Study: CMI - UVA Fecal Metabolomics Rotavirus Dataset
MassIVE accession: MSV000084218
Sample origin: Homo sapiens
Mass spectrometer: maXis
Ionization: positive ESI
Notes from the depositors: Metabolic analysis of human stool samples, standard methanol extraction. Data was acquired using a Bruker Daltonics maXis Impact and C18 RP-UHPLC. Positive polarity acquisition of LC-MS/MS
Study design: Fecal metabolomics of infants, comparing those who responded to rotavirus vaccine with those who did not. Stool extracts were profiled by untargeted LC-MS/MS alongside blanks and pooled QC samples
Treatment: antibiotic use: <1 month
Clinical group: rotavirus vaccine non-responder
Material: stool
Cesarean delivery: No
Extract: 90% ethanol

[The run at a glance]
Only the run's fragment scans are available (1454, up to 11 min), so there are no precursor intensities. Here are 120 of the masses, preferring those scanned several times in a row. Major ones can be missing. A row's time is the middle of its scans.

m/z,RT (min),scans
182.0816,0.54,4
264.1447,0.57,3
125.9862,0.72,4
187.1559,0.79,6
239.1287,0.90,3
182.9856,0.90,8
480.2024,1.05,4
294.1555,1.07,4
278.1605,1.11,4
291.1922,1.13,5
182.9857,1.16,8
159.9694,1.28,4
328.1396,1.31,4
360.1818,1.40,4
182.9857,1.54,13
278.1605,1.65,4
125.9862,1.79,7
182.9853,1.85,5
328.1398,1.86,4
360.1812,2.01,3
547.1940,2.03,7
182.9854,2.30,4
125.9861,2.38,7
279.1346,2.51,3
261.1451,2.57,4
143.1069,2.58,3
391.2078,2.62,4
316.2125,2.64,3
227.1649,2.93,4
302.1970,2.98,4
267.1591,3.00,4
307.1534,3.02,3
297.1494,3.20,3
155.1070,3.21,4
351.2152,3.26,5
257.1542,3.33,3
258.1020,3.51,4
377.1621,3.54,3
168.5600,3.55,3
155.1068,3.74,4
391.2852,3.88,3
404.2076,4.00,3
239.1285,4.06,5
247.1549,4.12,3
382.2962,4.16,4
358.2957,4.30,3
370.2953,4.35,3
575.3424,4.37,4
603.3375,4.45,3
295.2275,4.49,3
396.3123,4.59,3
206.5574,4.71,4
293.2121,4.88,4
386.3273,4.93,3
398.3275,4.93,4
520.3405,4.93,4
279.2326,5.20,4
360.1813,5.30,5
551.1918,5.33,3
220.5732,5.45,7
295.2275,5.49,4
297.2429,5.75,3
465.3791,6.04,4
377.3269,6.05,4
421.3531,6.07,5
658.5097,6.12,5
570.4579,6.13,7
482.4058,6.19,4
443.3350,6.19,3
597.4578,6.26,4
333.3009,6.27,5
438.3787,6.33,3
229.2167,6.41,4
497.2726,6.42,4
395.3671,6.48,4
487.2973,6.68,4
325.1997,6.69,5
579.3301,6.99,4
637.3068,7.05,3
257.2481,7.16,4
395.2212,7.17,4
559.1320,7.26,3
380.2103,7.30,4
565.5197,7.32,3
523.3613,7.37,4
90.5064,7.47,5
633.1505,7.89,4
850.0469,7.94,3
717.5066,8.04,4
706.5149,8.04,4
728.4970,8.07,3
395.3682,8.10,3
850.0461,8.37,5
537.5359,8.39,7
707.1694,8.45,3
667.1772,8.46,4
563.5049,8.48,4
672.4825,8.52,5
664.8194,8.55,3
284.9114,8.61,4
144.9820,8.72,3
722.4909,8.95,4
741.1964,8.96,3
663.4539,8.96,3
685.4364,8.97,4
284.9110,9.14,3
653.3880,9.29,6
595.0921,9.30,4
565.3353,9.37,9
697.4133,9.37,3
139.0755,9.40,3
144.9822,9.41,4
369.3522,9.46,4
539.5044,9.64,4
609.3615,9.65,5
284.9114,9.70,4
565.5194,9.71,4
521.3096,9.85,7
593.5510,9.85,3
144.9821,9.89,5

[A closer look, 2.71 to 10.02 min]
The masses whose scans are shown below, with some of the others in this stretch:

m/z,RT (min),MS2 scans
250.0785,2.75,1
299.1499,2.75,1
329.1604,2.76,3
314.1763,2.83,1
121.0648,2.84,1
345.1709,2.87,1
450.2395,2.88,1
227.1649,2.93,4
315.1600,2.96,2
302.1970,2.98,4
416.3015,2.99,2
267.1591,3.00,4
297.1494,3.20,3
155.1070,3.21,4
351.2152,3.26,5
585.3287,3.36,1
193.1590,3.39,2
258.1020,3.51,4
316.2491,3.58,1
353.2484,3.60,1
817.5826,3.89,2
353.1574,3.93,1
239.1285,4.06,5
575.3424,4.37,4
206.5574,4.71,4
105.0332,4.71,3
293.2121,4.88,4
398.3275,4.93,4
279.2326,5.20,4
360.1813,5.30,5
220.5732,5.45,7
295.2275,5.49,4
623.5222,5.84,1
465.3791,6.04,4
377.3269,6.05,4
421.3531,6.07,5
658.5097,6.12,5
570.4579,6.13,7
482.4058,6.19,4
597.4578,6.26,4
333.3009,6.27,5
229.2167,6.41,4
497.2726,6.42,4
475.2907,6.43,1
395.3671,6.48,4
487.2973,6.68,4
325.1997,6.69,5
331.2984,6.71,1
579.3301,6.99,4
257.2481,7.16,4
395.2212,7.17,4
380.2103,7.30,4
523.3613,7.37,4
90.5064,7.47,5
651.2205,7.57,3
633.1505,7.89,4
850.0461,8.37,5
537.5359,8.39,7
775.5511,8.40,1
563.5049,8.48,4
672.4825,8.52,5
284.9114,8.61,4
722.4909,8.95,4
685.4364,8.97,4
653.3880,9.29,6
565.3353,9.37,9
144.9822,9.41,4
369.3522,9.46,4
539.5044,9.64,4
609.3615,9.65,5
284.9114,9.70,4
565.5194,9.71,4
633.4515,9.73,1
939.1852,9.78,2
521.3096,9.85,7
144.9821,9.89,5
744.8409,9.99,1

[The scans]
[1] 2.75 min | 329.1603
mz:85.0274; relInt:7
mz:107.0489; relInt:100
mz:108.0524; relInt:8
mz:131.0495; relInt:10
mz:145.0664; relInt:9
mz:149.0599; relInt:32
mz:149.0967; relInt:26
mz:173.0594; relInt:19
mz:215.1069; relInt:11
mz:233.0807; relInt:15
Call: Ion C16H25O7+, likely [M+H]+ of C16H24O7; structure open.
Chance of each structure for C16H24O7 [M+H]+:
0.47 Rhododendrin, CC(CCc1ccc(O)cc1)OC1OC(CO)C(O)C(O)C1O
0.10 CC(O)CCc1ccc(OC2OC(CO)C(O)C(O)C2O)cc1
0.43 not listed
Fragment ions:
233.0807 = C13H13O4+
215.1069 = C14H15O2+
173.0594 = C11H9O2+
149.0967 = C10H13O+
149.0599 = C9H9O2+
131.0495 = C9H7O+
107.0489 = C7H7O+

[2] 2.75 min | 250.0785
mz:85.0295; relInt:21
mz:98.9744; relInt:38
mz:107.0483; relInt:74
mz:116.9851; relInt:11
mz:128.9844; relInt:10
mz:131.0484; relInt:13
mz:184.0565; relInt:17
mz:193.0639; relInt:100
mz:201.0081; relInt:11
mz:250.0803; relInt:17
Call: Unassigned.

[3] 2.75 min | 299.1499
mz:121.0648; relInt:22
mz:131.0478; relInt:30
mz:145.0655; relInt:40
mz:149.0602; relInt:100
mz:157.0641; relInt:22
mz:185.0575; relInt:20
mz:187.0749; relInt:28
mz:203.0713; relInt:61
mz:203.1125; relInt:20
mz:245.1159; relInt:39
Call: Fragments with one fitting formula: 121.0648 C8H9O+.

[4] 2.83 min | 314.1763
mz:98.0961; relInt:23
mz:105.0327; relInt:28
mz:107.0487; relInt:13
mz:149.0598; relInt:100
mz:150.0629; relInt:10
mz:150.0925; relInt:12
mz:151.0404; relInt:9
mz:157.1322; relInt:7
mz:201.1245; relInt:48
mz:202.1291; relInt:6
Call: Ion formula probably C19H24NO3+. This spectrum alone may not be enough to confirm it.
Fragment ions:
150.0925 = C9H12NO+
149.0598 = C9H9O2+
107.0487 = C7H7O+
105.0327 = C7H5O+
98.0961 = C6H12N+

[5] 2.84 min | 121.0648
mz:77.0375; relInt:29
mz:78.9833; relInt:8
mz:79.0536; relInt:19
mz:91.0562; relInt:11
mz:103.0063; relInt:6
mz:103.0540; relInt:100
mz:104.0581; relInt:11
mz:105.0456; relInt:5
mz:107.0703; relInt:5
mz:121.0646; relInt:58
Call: Composition C8H9O+; not identified further. This scan alone may not settle the call.
Fragment ions:
121.0646 = C8H9O+ precursor
103.0540 = C8H7+ loss of H2O
79.0536 = C6H7+ loss of C2H2O

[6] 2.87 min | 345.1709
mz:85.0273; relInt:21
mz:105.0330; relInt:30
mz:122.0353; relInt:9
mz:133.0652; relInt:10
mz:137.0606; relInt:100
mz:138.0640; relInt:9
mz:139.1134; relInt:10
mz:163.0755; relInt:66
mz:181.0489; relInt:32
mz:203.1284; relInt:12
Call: Composition C20H25O5+; not identified further.
Chance of each structure:
0.06 COc1cc(CCC(O)CC(=O)CCc2ccc(O)cc2)ccc1O as [M+H]+
0.04 Secoisolariciresinol, COc1cc(CC(CO)C(CO)Cc2ccc(O)c(OC)c2)ccc1O as [M+H-H2O]+
0.90 not listed
Fragment ions:
203.1284 = C10H19O4+
181.0489 = C9H9O4+
163.0755 = C10H11O2+
137.0606 = C8H9O2+
133.0652 = C9H9O+
105.0330 = C7H5O+

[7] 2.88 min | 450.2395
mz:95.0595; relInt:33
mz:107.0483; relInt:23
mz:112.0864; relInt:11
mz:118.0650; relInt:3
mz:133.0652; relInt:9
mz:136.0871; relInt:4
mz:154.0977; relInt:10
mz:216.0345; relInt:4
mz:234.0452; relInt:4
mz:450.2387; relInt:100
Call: Ion formula probably C26H32N3O4+.
Fragment ions:
450.2387 = C26H32N3O4+ precursor
154.0977 = C7H12N3O+
136.0871 = C7H10N3+
133.0652 = C9H9O+
118.0650 = C8H8N+
112.0864 = C5H10N3+
107.0483 = C7H7O+
95.0595 = C5H7N2+

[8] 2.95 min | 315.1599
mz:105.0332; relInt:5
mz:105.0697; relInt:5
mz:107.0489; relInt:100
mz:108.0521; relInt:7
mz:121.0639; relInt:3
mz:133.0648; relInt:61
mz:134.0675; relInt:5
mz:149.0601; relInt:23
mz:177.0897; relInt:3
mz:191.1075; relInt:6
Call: C19H22O4, [M+H]+: Platyphyllonol or an isomer (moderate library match). O=C(CCc1ccc(O)cc1)CC(O)CCc1ccc(O)cc1.
Fragment ions:
133.0648 = C9H9O+
107.0489 = C7H7O+
105.0697 = C8H9+

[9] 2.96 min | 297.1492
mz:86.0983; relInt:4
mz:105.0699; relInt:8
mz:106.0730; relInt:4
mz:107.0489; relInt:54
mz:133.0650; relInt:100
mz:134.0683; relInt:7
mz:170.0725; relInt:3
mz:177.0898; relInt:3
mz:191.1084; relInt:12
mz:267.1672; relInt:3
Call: Composition C19H21O3+; not identified further.
Chance of each structure for C19H20O3 [M+H]+:
0.13 1,7-bis(4-hydroxyphenyl)-6-hepten-3-one, O=C(CCC=Cc1ccc(O)cc1)CCc1ccc(O)cc1
0.87 not listed
Fragment ions:
133.0650 = C9H9O+
107.0489 = C7H7O+
105.0699 = C8H9+

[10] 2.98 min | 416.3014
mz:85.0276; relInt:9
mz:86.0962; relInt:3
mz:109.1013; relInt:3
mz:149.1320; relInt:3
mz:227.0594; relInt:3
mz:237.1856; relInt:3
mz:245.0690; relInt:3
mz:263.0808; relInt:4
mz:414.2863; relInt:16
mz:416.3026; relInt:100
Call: Level 3: CAR 15:1;O2 | C22H41NO6 | [M+H]+. The places of the oxygens and of any double bond are not determined.
Fragment ions:
416.3026 = C22H42NO6+ precursor
237.1856 = C15H25O2+
149.1320 = C11H17+
109.1013 = C8H13+
86.0962 = C5H12N+
85.0276 = C4H5O2+

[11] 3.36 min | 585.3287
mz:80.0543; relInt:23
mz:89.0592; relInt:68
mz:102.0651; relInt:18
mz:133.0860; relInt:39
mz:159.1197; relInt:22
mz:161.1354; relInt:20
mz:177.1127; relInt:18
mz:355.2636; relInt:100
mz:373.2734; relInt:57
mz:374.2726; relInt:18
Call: Ion formula probably C30H49O11+.
Fragment ions:
373.2734 = C24H37O3+
355.2636 = C24H35O2+
177.1127 = C8H17O4+
133.0860 = C6H13O3+
89.0592 = C4H9O2+

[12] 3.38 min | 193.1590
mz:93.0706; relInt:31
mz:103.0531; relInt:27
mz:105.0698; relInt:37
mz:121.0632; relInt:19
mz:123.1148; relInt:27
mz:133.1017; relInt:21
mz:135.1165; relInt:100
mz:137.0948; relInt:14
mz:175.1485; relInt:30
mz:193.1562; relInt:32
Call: Composition C13H21O+; not identified further.
Chance of each structure for C13H20O [M+H]+:
0.25 Ionone, CC(=O)C=CC1C(C)=CCCC1(C)C
0.14 beta-ionone, CC(=O)C=CC1=C(C)CCCC1(C)C
0.08 gamma-ionone, C=C1CCCC(C)(C)C1C=CC(C)=O
0.03 CC(=O)CCC1=C(C)C=CCC1(C)C
0.03 4-(3,5,6-trimethylcyclohex-3-en-1-yl)but-3-en-2-one, CC(=O)C=CC1CC(C)=CC(C)C1C
0.47 not listed
Fragment ions:
175.1485 = C13H19+ loss of H2O
135.1165 = C10H15+ loss of C3H6O
133.1017 = C10H13+ loss of C3H8O
105.0698 = C8H9+ loss of C5H12O
93.0706 = C7H9+

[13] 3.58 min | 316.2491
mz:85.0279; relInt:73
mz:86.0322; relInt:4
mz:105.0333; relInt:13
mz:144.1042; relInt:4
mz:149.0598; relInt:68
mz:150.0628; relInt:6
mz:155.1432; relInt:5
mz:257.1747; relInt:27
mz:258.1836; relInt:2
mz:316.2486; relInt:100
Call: Composition C17H34NO4+; not identified further. Class: Fatty Acyls.
Fragment ions:
316.2486 = C17H34NO4+ precursor
257.1747 = C14H25O4+ loss of C3H9N
155.1432 = C10H19O+
149.0598 = C9H9O2+
105.0333 = C7H5O+
85.0279 = C4H5O2+

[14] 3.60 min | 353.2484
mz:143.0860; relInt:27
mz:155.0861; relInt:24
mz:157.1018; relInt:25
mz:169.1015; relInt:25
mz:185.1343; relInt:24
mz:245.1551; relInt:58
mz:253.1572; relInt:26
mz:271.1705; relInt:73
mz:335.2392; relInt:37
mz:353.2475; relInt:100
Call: Composition C24H33O2+; not identified further. Possibly formed in the source.
Fragment ions:
353.2475 = C24H33O2+ precursor
271.1705 = C18H23O2+ loss of C6H10
169.1015 = C13H13+
157.1018 = C12H13+
155.0861 = C12H11+
143.0860 = C11H11+

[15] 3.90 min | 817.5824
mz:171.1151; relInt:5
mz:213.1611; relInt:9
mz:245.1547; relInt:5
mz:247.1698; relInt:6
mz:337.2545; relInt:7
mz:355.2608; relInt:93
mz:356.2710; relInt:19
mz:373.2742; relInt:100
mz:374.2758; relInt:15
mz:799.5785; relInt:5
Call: Composition C48H81O10+; not identified further. This scan alone may not settle the call.
Fragment ions:
373.2742 = C24H37O3+
356.2710 = C24H36O2+•
247.1698 = C16H23O2+
245.1547 = C16H21O2+

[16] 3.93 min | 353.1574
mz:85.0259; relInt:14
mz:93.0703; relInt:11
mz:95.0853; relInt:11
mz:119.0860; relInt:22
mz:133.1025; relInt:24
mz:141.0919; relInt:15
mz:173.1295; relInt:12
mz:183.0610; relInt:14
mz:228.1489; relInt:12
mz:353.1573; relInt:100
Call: Ion formula probably C16H26NaO7+.

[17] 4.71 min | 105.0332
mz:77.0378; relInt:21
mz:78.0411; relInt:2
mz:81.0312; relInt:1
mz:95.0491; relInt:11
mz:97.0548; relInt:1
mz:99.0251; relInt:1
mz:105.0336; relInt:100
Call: Precursor loses CO to 77.0378.

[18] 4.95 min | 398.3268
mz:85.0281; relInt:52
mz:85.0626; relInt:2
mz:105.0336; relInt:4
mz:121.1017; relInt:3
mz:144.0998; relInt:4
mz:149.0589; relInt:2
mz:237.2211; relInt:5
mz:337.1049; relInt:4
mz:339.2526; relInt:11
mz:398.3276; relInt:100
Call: Ion C23H44NO4+, likely [M]+ of C23H44NO4; structure open.
Fragment ions:
398.3276 = C23H44NO4+ precursor
339.2526 = C20H35O4+ loss of C3H9N
237.2211 = C16H29O+
121.1017 = C9H13+
105.0336 = C7H5O+
85.0281 = C4H5O2+

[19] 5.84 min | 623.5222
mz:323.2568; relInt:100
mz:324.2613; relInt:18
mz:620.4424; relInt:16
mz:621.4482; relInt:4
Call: Composition C36H72NaO6+; not identified further.
Fragment ions:
323.2568 = C18H36NaO3+

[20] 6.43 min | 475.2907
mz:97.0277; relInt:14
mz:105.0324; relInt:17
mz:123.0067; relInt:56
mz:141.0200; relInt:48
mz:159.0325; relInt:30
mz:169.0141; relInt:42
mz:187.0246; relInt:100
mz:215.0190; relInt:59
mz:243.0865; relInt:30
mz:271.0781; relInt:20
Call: Ion C24H43O9+, likely [M+H]+ of C24H42O9; structure open. This scan alone may not settle the call.
Chance of each structure for C24H42O9 [M+H]+:
0.12 CCCCOC(=O)CC(C(=O)OCCCC)C(C(=O)OCCCC)C(O)C(=O)OCCCC (in silico)
0.88 not listed
Fragment ions:
243.0865 = C11H15O6+
215.0190 = C8H7O7+
187.0246 = C7H7O6+
169.0141 = C7H5O5+
97.0277 = C5H5O2+

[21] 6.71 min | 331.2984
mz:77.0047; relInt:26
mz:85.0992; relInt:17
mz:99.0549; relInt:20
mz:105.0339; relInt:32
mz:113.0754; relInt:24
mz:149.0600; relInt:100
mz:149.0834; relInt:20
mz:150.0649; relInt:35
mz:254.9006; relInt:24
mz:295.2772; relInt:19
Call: Precursor loses 2 H2O to 295.2772. Fragments with one fitting formula: 99.0549 C4H7N2O+.

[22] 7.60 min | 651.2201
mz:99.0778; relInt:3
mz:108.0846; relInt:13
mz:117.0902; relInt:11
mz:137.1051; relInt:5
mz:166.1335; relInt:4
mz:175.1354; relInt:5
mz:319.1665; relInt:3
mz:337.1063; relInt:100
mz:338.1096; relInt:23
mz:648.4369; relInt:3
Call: Composition C36H36NaO10+; not identified further.
Fragment ions:
337.1063 = C20H17O5+
117.0902 = C6H13O2+

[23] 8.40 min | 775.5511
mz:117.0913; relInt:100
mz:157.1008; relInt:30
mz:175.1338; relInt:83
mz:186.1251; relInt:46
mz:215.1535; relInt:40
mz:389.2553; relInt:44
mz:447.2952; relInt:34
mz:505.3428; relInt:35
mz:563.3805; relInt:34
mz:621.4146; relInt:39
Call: Fragments with one fitting formula: 117.0913 C6H13O2+.

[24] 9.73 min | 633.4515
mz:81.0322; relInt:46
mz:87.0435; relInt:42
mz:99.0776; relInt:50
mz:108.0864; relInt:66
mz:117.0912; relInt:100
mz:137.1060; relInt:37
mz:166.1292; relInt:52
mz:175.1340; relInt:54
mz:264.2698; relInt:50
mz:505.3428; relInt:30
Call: Fragments with one fitting formula: 117.0912 C6H13O2+.

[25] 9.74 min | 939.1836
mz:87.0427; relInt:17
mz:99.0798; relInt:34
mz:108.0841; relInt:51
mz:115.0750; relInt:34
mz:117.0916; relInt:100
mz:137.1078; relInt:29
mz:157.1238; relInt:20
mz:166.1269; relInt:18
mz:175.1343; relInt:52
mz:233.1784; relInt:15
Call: Fragments with one fitting formula: 137.1078 C8H13N2+, 117.0916 C6H13O2+, 115.0750 C6H11O2+.

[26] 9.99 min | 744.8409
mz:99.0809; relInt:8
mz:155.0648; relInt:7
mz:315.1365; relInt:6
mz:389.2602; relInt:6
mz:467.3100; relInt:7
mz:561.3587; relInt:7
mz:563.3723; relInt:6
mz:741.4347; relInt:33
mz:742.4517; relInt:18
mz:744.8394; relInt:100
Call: Fragments with one fitting formula: 99.0809 C6H11O+.

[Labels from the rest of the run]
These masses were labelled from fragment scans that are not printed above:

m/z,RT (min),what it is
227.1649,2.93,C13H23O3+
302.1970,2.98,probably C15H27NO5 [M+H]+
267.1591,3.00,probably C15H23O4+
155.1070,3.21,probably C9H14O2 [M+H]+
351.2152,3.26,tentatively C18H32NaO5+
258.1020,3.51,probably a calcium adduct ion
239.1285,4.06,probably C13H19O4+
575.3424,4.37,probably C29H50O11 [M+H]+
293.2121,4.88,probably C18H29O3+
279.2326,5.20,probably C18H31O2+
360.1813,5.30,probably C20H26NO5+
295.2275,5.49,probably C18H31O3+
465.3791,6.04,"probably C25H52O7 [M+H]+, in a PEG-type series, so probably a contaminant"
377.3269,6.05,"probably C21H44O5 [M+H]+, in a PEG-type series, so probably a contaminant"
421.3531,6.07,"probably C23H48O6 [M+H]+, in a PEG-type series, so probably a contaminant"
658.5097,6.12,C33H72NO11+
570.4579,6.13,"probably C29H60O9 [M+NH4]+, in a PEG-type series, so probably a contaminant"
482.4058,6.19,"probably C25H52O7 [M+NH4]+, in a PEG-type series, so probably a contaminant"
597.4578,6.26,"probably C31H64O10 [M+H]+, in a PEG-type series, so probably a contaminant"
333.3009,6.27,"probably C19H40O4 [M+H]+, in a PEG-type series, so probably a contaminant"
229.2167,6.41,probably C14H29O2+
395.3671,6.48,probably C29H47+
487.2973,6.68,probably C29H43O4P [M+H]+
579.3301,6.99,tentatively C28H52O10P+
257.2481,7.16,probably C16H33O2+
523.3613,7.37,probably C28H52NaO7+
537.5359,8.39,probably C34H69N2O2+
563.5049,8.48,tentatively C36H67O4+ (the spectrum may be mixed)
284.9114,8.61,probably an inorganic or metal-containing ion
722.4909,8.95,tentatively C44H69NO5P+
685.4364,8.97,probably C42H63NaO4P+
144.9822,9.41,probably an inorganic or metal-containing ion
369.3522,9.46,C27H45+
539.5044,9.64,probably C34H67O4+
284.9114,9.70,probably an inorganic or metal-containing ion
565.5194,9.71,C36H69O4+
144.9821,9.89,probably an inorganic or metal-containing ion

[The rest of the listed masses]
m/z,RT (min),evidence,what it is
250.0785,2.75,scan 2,unknown
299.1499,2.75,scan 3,unknown
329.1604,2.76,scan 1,probably C16H24O7 [M+H]+
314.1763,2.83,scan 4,tentatively C19H24NO3+
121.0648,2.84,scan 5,probably C8H9O+
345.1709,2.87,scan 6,C20H25O5+
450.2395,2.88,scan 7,tentatively C26H32N3O4+
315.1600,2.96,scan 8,"tentatively Platyphyllonol or an isomer, C19H22O4 [M+H]+"
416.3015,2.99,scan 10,"CAR 15:1;O2, C22H41NO6 [M+H]+"
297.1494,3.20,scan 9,C19H21O3+
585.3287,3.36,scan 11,tentatively C30H49O11+
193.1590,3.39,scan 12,C13H21O+
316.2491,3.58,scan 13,C17H34NO4+
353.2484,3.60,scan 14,C24H33O2+
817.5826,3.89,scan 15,probably C48H81O10+
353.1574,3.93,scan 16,tentatively C16H26NaO7+
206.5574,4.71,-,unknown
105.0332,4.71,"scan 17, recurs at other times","unknown (perhaps background, or a peak's tail)"
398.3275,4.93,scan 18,probably C23H44NO4 [M]+
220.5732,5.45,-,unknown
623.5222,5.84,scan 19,C36H72NaO6+
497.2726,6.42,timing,probably [M+Na]+ of the molecule that gives 475.2907 (C24H42O9)
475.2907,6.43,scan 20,probably C24H42O9 [M+H]+
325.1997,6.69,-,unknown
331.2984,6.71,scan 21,unknown
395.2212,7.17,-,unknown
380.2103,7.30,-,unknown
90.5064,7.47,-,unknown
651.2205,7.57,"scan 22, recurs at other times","C36H36NaO10+ (perhaps background, or a peak's tail)"
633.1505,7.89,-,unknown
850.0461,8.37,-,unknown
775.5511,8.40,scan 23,unknown
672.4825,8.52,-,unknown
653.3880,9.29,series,"probably an ethoxylated polymer, in a series 44.026 Da apart in neutral mass"
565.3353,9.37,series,"probably an ethoxylated polymer, in a series 44.026 Da apart in neutral mass"
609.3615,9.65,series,"probably an ethoxylated polymer, in a series 44.026 Da apart in neutral mass"
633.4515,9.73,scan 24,unknown
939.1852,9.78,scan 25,unknown
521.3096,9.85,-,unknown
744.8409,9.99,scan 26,unknown

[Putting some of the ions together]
- At 6.43 min, 2 masses probably come from one molecule, C24H42O9: 475.2907 [M+H]+ and 497.2726 [M+Na]+.